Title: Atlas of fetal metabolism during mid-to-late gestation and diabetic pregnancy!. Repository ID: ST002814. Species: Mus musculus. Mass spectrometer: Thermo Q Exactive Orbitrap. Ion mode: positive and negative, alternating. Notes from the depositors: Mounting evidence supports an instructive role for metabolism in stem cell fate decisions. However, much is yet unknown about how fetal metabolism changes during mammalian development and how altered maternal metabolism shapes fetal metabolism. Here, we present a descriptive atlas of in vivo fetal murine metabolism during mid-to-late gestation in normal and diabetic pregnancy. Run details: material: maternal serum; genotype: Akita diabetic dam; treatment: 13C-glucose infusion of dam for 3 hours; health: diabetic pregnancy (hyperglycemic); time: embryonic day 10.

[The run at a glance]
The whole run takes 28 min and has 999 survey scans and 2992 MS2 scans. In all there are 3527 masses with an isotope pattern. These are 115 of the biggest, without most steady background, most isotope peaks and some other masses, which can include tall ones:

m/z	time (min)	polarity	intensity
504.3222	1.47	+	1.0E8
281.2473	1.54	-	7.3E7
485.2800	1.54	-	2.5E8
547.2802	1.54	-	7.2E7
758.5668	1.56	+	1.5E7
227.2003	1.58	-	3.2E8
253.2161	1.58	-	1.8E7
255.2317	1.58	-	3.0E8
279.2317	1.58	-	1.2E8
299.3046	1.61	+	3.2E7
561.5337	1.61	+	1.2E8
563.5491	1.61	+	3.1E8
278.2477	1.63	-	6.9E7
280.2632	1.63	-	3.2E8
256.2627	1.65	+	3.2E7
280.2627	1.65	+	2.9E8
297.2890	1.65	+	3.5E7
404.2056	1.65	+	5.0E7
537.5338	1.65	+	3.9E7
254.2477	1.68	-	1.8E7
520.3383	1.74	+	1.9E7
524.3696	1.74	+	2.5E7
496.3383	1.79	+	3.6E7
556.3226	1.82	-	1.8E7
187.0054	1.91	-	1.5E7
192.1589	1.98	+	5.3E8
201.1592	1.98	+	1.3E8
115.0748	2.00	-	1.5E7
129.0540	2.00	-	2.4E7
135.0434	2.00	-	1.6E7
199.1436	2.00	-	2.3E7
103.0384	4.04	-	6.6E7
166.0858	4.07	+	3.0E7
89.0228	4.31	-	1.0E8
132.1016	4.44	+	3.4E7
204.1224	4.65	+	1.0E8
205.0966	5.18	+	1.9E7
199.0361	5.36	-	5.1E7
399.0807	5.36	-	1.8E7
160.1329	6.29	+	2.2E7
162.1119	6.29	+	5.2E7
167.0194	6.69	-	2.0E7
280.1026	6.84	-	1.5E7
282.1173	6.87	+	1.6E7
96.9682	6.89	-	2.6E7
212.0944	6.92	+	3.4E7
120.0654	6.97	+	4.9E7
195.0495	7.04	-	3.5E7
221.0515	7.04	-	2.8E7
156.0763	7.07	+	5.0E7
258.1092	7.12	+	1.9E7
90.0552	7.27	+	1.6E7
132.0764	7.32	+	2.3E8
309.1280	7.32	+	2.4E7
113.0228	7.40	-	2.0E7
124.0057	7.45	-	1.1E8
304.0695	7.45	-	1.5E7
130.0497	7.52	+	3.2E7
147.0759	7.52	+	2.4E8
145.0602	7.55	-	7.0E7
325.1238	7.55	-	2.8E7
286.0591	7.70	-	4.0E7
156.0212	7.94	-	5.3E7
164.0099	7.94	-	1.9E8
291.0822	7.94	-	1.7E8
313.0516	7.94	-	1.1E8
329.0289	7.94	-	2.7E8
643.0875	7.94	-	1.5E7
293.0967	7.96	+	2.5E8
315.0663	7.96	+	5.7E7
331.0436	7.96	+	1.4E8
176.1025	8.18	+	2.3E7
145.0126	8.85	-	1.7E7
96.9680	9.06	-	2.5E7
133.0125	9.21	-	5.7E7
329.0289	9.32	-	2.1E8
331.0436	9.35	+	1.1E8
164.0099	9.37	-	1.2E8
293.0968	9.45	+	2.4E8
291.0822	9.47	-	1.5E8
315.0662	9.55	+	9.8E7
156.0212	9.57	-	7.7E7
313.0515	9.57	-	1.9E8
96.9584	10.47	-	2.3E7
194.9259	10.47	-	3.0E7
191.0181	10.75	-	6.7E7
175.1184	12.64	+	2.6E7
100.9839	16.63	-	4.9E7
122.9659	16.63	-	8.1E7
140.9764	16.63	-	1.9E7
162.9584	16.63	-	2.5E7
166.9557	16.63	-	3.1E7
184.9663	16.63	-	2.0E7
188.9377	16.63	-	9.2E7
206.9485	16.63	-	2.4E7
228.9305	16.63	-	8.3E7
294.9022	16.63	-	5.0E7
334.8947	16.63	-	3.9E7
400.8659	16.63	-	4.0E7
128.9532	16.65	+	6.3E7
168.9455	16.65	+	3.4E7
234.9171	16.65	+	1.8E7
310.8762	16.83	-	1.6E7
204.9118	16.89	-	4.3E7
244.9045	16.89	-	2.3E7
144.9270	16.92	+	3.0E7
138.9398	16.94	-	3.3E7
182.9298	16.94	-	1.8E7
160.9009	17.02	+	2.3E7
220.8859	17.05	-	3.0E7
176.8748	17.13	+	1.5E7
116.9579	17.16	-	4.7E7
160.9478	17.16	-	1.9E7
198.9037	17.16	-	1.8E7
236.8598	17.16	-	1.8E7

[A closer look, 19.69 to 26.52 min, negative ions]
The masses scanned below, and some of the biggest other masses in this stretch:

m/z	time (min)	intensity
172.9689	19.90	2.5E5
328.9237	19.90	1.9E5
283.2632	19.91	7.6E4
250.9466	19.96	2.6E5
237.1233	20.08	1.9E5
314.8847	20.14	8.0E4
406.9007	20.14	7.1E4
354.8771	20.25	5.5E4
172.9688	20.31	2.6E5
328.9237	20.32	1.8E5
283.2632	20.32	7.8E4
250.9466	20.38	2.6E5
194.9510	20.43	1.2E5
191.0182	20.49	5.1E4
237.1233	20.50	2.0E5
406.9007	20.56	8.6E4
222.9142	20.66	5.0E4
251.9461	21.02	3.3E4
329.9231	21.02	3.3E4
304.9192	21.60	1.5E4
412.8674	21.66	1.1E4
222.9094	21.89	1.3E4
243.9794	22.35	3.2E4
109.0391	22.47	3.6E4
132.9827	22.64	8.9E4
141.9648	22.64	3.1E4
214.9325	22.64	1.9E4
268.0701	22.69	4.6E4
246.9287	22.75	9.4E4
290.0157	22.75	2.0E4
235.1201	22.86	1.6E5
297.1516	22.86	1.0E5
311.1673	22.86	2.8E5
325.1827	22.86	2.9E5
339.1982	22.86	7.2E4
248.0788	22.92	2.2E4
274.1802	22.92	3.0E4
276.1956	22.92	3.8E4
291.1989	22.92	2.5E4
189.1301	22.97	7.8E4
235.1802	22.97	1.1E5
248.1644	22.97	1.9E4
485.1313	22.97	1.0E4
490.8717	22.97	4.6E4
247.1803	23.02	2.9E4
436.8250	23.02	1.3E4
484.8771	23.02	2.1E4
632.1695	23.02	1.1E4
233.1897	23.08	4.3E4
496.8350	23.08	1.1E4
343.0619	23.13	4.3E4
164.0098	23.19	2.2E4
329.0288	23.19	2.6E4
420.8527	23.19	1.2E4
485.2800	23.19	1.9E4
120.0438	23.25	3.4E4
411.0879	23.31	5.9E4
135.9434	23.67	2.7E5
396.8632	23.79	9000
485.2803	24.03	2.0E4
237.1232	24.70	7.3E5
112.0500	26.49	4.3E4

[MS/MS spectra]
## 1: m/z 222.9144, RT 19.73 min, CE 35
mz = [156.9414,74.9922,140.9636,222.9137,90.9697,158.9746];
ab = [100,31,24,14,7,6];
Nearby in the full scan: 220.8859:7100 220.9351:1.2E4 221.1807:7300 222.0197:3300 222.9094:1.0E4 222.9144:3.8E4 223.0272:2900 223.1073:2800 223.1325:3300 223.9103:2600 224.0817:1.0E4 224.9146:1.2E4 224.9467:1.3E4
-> Reads as inorganic or metal-containing ion.

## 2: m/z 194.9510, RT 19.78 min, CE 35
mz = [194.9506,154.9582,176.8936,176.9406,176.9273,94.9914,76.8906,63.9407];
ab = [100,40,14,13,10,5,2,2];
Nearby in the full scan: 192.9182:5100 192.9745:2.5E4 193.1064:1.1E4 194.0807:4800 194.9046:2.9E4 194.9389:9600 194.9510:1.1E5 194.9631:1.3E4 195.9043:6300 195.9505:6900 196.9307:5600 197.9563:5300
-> Reads as inorganic or metal-containing ion.

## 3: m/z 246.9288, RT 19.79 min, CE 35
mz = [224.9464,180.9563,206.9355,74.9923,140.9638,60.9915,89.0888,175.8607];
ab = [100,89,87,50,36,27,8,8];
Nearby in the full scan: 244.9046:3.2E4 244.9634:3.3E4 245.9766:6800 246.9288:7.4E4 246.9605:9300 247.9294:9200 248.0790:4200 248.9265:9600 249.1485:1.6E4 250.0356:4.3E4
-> Reads as inorganic or metal-containing ion.

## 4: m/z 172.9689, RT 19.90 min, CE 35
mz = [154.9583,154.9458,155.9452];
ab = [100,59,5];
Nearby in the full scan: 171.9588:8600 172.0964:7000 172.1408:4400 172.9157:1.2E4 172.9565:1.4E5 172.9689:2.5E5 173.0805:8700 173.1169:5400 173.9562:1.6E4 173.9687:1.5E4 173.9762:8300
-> Reads as inorganic or metal-containing ion.

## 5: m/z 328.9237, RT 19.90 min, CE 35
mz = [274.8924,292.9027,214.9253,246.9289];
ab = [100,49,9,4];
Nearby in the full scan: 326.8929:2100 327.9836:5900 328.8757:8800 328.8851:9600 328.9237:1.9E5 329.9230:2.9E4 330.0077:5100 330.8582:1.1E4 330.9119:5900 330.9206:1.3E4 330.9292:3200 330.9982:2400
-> Reads as inorganic or metal-containing ion.

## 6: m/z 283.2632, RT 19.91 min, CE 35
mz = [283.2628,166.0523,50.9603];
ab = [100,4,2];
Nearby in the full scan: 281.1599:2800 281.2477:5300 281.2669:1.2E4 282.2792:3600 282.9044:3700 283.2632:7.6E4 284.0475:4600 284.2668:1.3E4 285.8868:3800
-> Composition C18H35O2-; not identified further. A better scan would help confirm this.

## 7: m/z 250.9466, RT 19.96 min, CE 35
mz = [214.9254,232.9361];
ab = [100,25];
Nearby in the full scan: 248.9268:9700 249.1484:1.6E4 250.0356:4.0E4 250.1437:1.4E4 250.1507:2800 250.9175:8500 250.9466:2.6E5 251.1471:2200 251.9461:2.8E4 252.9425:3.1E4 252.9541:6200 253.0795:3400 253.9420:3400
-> Reads as inorganic or metal-containing ion.

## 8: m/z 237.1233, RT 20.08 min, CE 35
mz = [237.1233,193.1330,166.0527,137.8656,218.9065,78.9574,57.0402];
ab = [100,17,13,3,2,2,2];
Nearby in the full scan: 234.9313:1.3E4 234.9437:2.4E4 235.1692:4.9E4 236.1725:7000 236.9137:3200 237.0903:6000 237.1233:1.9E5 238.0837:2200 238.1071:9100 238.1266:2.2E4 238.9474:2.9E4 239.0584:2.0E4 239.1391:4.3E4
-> Ion formula probably C12H17N2O3-. A better scan would help confirm this.

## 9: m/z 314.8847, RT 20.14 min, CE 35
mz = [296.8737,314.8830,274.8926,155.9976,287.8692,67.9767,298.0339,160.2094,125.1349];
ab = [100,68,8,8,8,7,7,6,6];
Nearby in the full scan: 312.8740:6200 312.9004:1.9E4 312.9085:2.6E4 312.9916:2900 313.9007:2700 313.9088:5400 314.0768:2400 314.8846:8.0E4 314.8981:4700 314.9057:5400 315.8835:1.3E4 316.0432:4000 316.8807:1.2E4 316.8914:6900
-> Reads as inorganic or metal-containing ion. A better scan would help confirm this.

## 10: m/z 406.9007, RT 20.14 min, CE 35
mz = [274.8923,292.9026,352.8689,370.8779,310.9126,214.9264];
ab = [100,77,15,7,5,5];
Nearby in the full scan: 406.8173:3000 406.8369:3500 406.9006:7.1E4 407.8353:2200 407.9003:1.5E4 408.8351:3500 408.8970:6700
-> Reads as inorganic or metal-containing ion.

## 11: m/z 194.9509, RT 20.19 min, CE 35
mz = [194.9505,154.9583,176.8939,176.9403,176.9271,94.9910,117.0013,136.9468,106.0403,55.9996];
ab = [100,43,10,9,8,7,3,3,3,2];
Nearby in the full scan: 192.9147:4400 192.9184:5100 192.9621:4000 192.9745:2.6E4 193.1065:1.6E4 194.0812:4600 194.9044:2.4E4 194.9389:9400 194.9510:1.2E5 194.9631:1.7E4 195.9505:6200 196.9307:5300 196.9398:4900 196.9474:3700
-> Reads as inorganic or metal-containing ion.

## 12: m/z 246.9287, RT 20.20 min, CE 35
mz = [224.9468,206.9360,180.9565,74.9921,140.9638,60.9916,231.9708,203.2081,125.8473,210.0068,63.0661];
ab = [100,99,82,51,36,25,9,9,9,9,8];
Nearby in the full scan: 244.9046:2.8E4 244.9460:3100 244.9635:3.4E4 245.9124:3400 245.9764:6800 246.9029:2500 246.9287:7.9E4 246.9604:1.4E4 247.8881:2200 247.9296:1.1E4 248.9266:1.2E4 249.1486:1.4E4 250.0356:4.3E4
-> Reads as inorganic or metal-containing ion.

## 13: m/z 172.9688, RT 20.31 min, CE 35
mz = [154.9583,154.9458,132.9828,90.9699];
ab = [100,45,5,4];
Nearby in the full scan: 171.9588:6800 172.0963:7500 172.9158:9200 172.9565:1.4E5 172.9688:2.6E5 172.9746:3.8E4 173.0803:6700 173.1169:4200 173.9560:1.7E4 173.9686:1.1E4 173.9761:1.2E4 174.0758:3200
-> Reads as inorganic or metal-containing ion.

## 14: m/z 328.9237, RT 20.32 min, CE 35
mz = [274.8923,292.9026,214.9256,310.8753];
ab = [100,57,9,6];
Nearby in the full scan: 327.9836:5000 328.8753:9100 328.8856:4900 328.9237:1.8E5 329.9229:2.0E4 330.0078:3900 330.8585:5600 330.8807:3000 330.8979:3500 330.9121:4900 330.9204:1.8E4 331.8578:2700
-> Reads as inorganic or metal-containing ion.

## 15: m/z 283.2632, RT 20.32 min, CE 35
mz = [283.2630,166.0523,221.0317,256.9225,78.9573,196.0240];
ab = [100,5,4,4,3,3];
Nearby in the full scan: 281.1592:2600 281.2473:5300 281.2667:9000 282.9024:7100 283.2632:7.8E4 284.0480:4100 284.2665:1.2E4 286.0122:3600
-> Composition C18H35O2-; not identified further.

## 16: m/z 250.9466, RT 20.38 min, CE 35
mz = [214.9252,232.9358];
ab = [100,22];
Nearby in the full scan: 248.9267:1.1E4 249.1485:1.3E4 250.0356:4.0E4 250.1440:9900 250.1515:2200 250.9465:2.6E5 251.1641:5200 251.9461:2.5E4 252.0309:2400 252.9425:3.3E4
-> Reads as inorganic or metal-containing ion.

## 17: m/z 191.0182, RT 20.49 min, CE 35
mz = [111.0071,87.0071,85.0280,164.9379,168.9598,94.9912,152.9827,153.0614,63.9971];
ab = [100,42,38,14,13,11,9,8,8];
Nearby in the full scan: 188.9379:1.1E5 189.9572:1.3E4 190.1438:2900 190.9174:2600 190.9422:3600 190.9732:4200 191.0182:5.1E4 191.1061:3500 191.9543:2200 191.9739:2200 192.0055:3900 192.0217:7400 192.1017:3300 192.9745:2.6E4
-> Composition C6H7O7-; not identified further. A better scan would help confirm this. Some main peaks are unassigned, so the spectrum may be mixed.

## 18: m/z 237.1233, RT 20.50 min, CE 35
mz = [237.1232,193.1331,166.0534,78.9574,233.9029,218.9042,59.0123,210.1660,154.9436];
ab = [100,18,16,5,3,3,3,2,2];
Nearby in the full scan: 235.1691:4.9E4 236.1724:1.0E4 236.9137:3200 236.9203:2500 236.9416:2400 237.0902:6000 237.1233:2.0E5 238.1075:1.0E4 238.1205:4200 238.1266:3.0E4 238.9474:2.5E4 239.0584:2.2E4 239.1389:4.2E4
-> Ion formula probably C12H17N2O3-. A better scan would help confirm this.

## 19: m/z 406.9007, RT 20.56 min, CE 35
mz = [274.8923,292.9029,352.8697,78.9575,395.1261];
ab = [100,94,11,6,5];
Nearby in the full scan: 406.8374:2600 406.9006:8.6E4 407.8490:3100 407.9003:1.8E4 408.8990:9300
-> Reads as inorganic or metal-containing ion.

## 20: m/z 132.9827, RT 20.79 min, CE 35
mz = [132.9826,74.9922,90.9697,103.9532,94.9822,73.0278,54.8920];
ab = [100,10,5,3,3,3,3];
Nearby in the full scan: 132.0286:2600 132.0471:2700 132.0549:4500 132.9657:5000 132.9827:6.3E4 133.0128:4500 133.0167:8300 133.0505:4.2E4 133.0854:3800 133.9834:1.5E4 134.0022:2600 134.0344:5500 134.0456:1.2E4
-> Reads as inorganic or metal-containing ion. The spectrum may be mixed.

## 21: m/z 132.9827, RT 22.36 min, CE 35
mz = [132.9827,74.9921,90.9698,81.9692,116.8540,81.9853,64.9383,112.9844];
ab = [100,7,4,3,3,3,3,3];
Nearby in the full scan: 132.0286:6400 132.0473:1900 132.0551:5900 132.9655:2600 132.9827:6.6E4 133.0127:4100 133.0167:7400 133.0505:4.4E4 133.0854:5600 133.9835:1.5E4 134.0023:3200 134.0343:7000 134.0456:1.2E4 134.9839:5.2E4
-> Reads as inorganic or metal-containing ion.

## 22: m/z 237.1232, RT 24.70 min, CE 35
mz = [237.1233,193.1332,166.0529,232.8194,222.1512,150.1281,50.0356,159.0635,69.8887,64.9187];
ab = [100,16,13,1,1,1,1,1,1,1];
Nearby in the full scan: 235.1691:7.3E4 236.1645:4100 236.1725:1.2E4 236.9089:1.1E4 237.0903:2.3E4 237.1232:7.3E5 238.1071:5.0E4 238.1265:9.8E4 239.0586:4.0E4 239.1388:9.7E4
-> Ion formula probably C12H17N2O3-.
Annotated peaks:
- m/z 150.1281 C10H16N-
- m/z 193.1332 C11H17N2O-
- m/z 237.1233 C12H17N2O3- (precursor)

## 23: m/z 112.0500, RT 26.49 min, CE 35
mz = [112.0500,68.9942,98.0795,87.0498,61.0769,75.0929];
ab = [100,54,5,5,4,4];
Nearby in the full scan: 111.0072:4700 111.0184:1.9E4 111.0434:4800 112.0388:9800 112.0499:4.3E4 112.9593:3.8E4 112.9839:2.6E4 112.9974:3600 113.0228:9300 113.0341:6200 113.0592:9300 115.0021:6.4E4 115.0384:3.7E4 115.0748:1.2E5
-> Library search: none. Formula: undetermined.

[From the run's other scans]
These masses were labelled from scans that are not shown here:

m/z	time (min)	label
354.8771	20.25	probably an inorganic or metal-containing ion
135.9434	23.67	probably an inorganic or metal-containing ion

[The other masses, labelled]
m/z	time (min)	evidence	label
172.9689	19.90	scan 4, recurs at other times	probably an inorganic or metal-containing ion (perhaps background, or a peak's tail)
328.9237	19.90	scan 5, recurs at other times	probably an inorganic or metal-containing ion (perhaps background, or a peak's tail)
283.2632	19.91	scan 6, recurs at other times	probably C18H35O2- (perhaps background, or a peak's tail)
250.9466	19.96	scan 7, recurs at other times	probably an inorganic or metal-containing ion (perhaps background, or a peak's tail)
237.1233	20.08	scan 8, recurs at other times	tentatively C12H17N2O3- (perhaps background, or a peak's tail)
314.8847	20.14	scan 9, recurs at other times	probably an inorganic or metal-containing ion (perhaps background, or a peak's tail)
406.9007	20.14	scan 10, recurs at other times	probably an inorganic or metal-containing ion (perhaps background, or a peak's tail)
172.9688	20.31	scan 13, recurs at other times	probably an inorganic or metal-containing ion (perhaps background, or a peak's tail)
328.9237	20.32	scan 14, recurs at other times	probably an inorganic or metal-containing ion (perhaps background, or a peak's tail)
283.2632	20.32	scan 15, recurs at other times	probably C18H35O2- (perhaps background, or a peak's tail)
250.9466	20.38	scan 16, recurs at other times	probably an inorganic or metal-containing ion (perhaps background, or a peak's tail)
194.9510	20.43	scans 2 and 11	probably an inorganic or metal-containing ion
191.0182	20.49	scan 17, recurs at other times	probably C6H7O7- (the spectrum may be mixed) (perhaps background, or a peak's tail)
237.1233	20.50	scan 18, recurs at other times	tentatively C12H17N2O3- (perhaps background, or a peak's tail)
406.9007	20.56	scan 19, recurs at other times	probably an inorganic or metal-containing ion (perhaps background, or a peak's tail)
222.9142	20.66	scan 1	probably an inorganic or metal-containing ion
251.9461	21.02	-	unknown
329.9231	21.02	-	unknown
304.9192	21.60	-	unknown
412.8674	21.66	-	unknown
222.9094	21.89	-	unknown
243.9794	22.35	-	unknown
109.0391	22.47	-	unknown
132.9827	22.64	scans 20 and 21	probably an inorganic or metal-containing ion
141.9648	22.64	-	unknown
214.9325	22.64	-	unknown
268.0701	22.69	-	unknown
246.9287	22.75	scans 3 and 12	probably an inorganic or metal-containing ion
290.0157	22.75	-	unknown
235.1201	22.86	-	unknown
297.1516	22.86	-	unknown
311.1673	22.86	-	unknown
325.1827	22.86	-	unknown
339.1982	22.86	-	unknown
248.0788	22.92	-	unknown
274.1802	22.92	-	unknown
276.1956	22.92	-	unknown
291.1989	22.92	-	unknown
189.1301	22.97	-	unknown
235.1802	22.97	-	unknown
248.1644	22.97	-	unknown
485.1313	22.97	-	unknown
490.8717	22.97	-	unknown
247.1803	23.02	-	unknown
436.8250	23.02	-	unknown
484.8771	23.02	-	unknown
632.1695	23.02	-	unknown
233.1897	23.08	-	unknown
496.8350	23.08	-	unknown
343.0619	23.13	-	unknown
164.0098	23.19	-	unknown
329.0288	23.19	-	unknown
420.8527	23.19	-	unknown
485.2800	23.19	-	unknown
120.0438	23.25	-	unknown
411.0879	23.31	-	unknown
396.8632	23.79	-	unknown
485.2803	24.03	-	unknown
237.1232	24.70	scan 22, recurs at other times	tentatively C12H17N2O3- (perhaps background, or a peak's tail)
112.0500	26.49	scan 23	unknown